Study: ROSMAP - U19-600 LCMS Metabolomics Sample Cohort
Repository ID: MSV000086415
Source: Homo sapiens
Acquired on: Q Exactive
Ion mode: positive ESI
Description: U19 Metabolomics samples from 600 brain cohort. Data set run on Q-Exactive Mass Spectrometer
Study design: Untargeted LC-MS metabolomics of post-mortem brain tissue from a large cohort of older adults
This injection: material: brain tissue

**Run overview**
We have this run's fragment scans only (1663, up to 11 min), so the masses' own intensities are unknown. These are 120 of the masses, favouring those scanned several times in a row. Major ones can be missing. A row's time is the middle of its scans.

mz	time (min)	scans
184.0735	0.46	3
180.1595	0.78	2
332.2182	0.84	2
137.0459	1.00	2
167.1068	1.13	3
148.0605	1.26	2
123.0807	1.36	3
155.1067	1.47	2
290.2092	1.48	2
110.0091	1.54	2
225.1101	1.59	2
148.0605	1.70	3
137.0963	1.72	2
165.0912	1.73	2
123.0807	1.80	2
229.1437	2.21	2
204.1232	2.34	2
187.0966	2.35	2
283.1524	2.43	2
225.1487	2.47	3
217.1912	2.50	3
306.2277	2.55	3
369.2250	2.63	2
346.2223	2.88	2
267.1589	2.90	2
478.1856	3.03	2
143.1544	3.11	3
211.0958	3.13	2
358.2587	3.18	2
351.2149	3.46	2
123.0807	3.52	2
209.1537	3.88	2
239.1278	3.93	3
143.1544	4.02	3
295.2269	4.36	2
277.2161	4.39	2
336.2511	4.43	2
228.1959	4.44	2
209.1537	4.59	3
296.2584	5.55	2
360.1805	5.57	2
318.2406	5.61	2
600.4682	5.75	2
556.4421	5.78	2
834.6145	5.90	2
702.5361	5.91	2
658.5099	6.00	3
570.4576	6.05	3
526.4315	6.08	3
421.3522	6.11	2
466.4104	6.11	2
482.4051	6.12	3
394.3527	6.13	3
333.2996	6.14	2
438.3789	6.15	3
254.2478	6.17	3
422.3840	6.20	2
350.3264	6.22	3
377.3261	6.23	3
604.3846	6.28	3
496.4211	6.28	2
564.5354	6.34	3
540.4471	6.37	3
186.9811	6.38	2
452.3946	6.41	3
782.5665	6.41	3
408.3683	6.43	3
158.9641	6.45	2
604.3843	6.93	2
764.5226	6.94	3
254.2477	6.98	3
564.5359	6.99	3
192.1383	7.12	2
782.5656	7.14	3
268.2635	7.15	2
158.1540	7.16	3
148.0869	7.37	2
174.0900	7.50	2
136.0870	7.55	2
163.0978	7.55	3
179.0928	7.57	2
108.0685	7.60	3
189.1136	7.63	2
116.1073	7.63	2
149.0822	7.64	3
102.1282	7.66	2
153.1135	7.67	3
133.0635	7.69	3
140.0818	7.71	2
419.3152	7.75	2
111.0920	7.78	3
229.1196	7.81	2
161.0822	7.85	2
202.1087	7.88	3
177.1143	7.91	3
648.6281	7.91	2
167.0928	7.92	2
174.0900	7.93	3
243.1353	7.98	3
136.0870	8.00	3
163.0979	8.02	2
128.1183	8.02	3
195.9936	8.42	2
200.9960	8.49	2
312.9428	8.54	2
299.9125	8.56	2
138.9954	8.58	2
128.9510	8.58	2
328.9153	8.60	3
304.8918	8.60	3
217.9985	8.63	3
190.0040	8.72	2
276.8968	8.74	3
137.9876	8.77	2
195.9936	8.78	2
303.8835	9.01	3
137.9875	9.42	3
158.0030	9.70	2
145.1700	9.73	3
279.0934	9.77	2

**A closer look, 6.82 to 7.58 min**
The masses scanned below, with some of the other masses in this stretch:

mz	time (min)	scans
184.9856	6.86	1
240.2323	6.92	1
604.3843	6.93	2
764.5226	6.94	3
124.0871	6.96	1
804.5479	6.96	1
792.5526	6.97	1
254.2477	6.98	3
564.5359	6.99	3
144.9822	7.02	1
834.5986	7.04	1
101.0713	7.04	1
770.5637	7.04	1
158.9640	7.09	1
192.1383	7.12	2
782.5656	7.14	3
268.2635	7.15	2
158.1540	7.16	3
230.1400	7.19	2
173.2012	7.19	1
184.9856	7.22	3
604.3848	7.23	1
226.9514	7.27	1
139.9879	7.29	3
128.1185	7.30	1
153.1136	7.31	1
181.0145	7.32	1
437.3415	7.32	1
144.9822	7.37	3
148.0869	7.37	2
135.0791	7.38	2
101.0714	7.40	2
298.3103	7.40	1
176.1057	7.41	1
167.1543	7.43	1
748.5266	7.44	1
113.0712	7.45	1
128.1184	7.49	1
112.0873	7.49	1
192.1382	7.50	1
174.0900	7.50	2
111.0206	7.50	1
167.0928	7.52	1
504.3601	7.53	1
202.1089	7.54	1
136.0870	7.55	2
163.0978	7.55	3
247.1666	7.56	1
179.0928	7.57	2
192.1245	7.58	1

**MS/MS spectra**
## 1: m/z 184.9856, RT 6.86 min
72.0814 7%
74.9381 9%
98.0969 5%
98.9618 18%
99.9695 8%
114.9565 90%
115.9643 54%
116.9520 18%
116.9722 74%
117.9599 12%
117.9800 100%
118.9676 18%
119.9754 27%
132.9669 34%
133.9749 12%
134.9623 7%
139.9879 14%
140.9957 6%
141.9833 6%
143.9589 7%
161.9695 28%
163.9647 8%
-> Likely inorganic or metal-containing ion. This scan alone may not settle the call. (p = 0.78)

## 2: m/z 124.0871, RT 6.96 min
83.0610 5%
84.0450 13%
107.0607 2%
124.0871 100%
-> Ion formula C6H10N3+; adduct and structure open.

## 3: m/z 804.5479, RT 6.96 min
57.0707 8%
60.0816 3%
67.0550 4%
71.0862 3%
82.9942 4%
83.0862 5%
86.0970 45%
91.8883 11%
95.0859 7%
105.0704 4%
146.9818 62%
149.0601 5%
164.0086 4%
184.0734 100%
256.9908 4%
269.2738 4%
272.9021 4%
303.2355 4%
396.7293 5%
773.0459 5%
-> Best ion formula, uncertain: C44H80NNaO8P+. (p = 0.88).
Peak assignments: 164.0086 C2H8NNaO4P+; 149.0601 C9H9O2+; 146.9818 C2H5NaO4P+; 105.0704 C8H9+; 95.0859 C7H11+; 86.0970 C5H12N+; 83.0862 C6H11+; 57.0707 C4H9+

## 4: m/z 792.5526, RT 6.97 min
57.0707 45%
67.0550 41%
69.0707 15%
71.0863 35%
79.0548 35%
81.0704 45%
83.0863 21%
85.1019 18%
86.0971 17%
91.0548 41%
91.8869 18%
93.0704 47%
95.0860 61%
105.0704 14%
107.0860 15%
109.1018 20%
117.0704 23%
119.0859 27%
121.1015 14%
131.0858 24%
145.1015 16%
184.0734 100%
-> Best ion formula, uncertain: C45H79NO8P+.
Peak assignments: 184.0734 C5H15NO4P+; 145.1015 C11H13+; 131.0858 C10H11+; 121.1015 C9H13+; 119.0859 C9H11+; 117.0704 C9H9+; 109.1018 C8H13+; 107.0860 C8H11+; 105.0704 C8H9+; 95.0860 C7H11+; 93.0704 C7H9+; 91.0548 C7H7+; 86.0971 C5H12N+; 85.1019 C6H13+; 83.0863 C6H11+; 81.0704 C6H9+; 79.0548 C6H7+; 71.0863 C5H11+; 69.0707 C5H9+; 67.0550 C5H7+; 57.0707 C4H9+

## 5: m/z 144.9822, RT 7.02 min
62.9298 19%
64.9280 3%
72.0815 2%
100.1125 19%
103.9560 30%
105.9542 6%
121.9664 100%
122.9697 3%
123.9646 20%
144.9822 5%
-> Likely inorganic or metal-containing ion. (p = 0.80)

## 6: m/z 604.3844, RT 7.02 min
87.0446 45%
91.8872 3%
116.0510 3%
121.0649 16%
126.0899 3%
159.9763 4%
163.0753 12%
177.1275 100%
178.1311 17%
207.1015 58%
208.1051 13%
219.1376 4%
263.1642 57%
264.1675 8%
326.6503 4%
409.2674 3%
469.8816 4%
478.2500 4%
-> Likely Cc1cc(CCC(=O)OCCOCCOCCOC(=O)CCc2cc(C)c(O)c(C(C)(C)C)c2)cc(C(C)(C)C)c1O (C34H50O8, [M+NH4]+). (p = 0.85). Class: Benzene and substituted derivatives.
Ranked candidates for C34H50O8 [M+NH4]+: Cc1cc(CCC(=O)OCCOCCOCCOC(=O)CCc2cc(C)c(O)c(C(C)(C)C)c2)cc(C(C)(C)C)c1O 0.85; something else 0.15
Peak assignments: 263.1642 C16H23O3+ (piece *CCOC(=O)CCc1cc(C)c(O)c(C(C)(C)C)c1); 207.1015 C12H15O3+; 177.1275 C12H17O+ (piece *Cc1cc(C)c(O)c(C(C)(C)C)c1); 163.0753 C10H11O2+; 121.0649 C8H9O+; 87.0446 C4H7O2+

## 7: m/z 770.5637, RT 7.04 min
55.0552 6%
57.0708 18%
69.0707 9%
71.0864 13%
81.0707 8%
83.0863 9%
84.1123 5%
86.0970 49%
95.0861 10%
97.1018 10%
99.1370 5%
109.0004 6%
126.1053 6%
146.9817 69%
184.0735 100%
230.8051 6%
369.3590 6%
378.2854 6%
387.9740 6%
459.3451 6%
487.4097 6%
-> Fragments with one fitting formula: 97.1018 C7H13+, 95.0861 C7H11+, 86.0970 C5H12N+.

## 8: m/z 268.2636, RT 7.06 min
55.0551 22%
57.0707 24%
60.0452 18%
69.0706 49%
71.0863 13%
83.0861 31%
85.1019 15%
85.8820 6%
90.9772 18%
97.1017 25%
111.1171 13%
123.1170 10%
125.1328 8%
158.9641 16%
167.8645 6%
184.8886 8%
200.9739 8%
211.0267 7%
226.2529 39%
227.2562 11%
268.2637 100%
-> Best ion formula, uncertain: C17H34NO+. (p = 0.88).
Peak assignments: 268.2637 precursor; 226.2529 C15H32N+ (C2H2O lost); 125.1328 C9H17+; 123.1170 C9H15+; 111.1171 C8H15+; 97.1017 C7H13+; 85.1019 C6H13+; 83.0861 C6H11+; 71.0863 C5H11+; 69.0706 C5H9+; 60.0452 C2H6NO+; 57.0707 C4H9+; 55.0551 C4H7+

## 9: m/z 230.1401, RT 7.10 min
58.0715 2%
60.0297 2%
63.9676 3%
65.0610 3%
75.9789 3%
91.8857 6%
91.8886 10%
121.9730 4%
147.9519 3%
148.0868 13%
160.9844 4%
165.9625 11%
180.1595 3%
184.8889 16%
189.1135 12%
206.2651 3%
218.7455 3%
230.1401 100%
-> Ion formula C12H16N5+; adduct and structure open. This scan alone may not settle the call.

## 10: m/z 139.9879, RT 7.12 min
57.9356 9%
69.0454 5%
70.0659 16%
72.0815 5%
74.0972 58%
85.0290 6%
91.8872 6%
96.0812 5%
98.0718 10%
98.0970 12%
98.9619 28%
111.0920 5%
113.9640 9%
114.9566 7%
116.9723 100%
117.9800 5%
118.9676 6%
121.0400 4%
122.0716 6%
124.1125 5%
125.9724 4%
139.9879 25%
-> Likely inorganic or metal-containing ion. (p = 0.80)

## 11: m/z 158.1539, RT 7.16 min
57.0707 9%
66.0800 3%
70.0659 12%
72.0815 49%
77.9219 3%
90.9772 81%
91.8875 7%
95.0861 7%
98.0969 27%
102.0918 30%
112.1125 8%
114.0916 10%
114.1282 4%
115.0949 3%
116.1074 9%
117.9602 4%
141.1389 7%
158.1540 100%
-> Ion C9H20NO+, likely [M+H]+ of C9H19NO; structure open. (p = 0.82).
Peak assignments: 158.1540 precursor; 116.1074 C6H14NO+ (C3H6 lost); 114.1282 C7H16N+ (C2H4O lost); 114.0916 C6H12NO+ (C3H8 lost); 112.1125 C7H14N+ (C2H6O lost); 102.0918 C5H12NO+ (C4H8 lost); 98.0969 C6H12N+ (C3H8O lost); 95.0861 C7H11+; 72.0815 C4H10N+ (C5H10O lost); 70.0659 C4H8N+ (C5H12O lost); 57.0707 C4H9+

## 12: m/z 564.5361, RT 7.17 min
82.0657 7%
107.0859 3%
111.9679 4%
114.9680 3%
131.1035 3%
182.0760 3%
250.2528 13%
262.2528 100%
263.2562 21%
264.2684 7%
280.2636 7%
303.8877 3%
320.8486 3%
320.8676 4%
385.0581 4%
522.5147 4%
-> A weak lead: Cer 36:2;O2, C36H69NO3, [M+H]+. (p = 0.51).
Peak assignments: 280.2636 C18H34NO+; 264.2684 C18H34N+; 262.2528 C18H32N+; 250.2528 C17H32N+; 82.0657 C5H8N+

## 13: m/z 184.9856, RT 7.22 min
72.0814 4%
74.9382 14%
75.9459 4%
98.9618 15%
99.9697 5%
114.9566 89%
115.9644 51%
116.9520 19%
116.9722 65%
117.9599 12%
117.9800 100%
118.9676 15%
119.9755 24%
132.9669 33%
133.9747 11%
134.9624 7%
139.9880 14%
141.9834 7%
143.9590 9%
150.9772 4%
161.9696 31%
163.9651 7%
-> Likely inorganic or metal-containing ion. This scan alone may not settle the call. (p = 0.78)

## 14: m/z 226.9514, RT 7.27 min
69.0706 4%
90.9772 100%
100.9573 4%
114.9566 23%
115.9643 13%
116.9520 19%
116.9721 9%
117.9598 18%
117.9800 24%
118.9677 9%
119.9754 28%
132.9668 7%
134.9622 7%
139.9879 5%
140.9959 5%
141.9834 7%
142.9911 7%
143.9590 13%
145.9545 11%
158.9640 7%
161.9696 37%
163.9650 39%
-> Likely salt cluster ion. (p = 0.80)

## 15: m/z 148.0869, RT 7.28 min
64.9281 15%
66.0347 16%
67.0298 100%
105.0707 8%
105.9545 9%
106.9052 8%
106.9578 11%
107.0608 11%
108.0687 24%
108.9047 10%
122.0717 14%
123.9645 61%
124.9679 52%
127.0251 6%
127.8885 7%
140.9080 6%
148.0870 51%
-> Best ion formula, uncertain: C8H10N3+. (p = 0.88).
Ranked candidates for C8H9N3 [M+H]+: 5,7-dimethylimidazo[1,2-a]pyrimidine, Cc1cc(C)n2ccnc2n1 0.11; something else 0.89
Peak assignments: 148.0870 precursor; 122.0717 C6H8N3+ (C2H2 lost); 108.0687 C6H8N2+•; 107.0608 C6H7N2+ (C2H3N lost); 67.0298 C3H3N2+ (C5H7N lost); 66.0347 C4H4N+ (C4H6N2 lost)

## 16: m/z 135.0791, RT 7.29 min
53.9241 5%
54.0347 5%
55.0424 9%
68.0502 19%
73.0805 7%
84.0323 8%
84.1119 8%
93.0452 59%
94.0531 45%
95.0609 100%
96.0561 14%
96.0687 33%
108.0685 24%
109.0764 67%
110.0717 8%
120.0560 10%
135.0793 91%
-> Neutral losses: HCN to 108.0685. Fragments with one fitting formula: 120.0560 C6H6N3+, 96.0561 C4H6N3+, 95.0609 C5H7N2+, 93.0452 C5H5N2+.

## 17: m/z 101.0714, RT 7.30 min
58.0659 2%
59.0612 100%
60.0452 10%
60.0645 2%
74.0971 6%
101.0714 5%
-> Ion C4H9N2O+, likely [M+H]+ of C4H8N2O; structure open. (p = 0.82).
Ranked candidates for C4H8N2O [M+H]+: N-(1-aminoethylidene)acetamide, CC(=O)N=C(C)N 0.20; N-(methyliminomethyl)acetamide, CN=CNC(C)=O 0.05; something else 0.75
Peak assignments: 101.0714 precursor; 60.0452 C2H6NO+ (C2H3N lost); 59.0612 C2H7N2+ (C2H2O lost)

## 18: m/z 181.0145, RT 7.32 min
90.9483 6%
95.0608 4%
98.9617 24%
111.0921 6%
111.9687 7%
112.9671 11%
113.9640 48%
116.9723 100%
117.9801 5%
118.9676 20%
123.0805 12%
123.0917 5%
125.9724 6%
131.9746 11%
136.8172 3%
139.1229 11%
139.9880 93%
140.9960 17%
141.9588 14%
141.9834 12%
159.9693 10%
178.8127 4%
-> Likely inorganic or metal-containing ion. (p = 0.80)

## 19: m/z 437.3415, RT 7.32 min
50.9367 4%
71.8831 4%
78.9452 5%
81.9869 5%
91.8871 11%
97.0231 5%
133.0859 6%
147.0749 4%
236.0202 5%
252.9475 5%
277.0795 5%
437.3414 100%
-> Best ion formula, uncertain: C30H45O2+. This scan alone may not settle the call.

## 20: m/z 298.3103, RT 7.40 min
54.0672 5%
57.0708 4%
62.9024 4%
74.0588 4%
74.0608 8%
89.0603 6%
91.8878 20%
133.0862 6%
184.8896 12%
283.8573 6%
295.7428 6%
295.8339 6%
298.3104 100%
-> Best ion formula, uncertain: C19H40NO+.

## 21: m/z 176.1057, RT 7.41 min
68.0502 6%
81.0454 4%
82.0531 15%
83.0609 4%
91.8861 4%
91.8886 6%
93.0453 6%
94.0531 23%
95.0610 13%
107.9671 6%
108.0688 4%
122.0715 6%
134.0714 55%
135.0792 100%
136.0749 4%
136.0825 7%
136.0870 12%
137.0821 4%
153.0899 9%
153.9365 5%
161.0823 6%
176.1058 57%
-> Fragments with one fitting formula: 161.0823 C8H9N4+, 136.0870 C7H10N3+, 134.0714 C7H8N3+, 122.0715 C6H8N3+.

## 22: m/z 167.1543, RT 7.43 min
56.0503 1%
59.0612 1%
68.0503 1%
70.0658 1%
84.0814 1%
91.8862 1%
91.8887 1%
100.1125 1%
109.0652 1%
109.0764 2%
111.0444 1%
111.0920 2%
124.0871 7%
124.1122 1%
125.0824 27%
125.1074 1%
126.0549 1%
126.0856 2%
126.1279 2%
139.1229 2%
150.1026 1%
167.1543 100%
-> Best ion formula, uncertain: C10H19N2+. This scan alone may not settle the call.

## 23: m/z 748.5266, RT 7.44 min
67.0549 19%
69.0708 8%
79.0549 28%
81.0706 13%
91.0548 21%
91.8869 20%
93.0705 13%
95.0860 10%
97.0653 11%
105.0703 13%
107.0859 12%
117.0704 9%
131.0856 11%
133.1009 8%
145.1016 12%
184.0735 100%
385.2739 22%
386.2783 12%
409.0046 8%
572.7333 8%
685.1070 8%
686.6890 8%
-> Best ion formula, uncertain: C43H75NO7P+. (p = 0.80).
Peak assignments: 385.2739 C25H37O3+; 184.0735 C5H15NO4P+; 145.1016 C11H13+; 133.1009 C10H13+; 131.0856 C10H11+; 117.0704 C9H9+; 107.0859 C8H11+; 105.0703 C8H9+; 97.0653 C6H9O+; 95.0860 C7H11+; 93.0705 C7H9+; 91.0548 C7H7+; 81.0706 C6H9+; 79.0549 C6H7+; 69.0708 C5H9+; 67.0549 C5H7+

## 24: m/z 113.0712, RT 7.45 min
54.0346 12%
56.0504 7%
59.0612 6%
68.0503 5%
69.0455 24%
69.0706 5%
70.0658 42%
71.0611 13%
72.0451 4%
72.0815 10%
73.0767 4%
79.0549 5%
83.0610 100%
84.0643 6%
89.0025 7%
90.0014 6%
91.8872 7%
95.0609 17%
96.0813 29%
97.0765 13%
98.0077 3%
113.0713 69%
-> Ion C5H9N2O+, likely [M+H]+ of C5H8N2O; structure open. (p = 0.76).
Peak assignments: 113.0713 precursor; 95.0609 C5H7N2+ (H2O lost); 83.0610 C4H7N2+ (CH2O lost); 71.0611 C3H7N2+ (C2H2O lost); 70.0658 C4H8N+ (HNCO lost); 69.0455 C3H5N2+ (C2H4O lost); 68.0503 C4H6N+ (CH3NO lost); 59.0612 C2H7N2+ (C3H2O lost); 56.0504 C3H6N+ (C2H3NO lost); 54.0346 C3H4N+ (C2H5NO lost)

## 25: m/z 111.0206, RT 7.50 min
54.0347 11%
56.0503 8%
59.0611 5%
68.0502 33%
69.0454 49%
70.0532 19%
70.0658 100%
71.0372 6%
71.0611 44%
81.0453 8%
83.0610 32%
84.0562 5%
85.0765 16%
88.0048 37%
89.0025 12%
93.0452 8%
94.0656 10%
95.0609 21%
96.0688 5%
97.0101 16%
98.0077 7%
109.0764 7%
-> Unassigned.

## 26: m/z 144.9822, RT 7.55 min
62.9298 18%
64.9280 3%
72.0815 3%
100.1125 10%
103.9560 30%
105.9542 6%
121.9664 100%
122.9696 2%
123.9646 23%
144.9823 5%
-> Likely inorganic or metal-containing ion. (p = 0.80)

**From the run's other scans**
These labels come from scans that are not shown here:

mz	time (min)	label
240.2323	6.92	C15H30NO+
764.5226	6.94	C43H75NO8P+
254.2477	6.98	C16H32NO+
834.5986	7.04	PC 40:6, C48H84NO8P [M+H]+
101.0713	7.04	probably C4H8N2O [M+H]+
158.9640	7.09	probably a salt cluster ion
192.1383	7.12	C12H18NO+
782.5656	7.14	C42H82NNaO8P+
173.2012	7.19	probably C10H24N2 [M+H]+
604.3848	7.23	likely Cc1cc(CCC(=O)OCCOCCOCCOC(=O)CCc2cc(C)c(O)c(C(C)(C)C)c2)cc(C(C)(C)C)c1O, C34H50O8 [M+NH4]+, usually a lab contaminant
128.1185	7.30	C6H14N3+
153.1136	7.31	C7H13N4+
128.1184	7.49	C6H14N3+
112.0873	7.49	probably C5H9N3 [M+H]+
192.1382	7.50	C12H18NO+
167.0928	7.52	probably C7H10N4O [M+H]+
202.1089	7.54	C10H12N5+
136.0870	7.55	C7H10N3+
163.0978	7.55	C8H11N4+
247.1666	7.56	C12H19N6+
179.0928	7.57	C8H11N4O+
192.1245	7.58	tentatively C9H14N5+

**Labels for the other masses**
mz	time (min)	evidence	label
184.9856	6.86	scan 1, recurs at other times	probably an inorganic or metal-containing ion (perhaps background, or a peak's tail)
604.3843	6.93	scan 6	likely Cc1cc(CCC(=O)OCCOCCOCCOC(=O)CCc2cc(C)c(O)c(C(C)(C)C)c2)cc(C(C)(C)C)c1O, C34H50O8 [M+NH4]+, usually a lab contaminant
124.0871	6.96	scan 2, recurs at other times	probably C6H10N3+ (perhaps background, or a peak's tail)
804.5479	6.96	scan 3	tentatively C44H80NNaO8P+
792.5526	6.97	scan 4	tentatively C45H79NO8P+
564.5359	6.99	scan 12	tentatively Cer 36:2;O2, C36H69NO3 [M+H]+
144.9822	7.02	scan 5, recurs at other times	probably an inorganic or metal-containing ion (perhaps background, or a peak's tail)
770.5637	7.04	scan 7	unknown
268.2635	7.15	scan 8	tentatively C17H34NO+
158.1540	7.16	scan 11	probably C9H19NO [M+H]+
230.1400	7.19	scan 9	probably C12H16N5+
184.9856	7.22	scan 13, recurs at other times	probably an inorganic or metal-containing ion (perhaps background, or a peak's tail)
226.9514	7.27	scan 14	probably a salt cluster ion
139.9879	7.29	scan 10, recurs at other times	probably an inorganic or metal-containing ion (perhaps background, or a peak's tail)
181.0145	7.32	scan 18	probably an inorganic or metal-containing ion
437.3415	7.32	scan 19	tentatively C30H45O2+
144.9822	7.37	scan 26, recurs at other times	probably an inorganic or metal-containing ion (perhaps background, or a peak's tail)
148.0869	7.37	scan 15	tentatively C8H10N3+
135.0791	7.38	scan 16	unknown
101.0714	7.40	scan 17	probably C4H8N2O [M+H]+
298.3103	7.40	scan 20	tentatively C19H40NO+
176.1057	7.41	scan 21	unknown
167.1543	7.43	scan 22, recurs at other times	tentatively C10H19N2+ (perhaps background, or a peak's tail)
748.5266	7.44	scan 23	tentatively C43H75NO7P+
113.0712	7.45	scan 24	probably C5H8N2O [M+H]+
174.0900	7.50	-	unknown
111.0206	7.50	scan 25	unknown
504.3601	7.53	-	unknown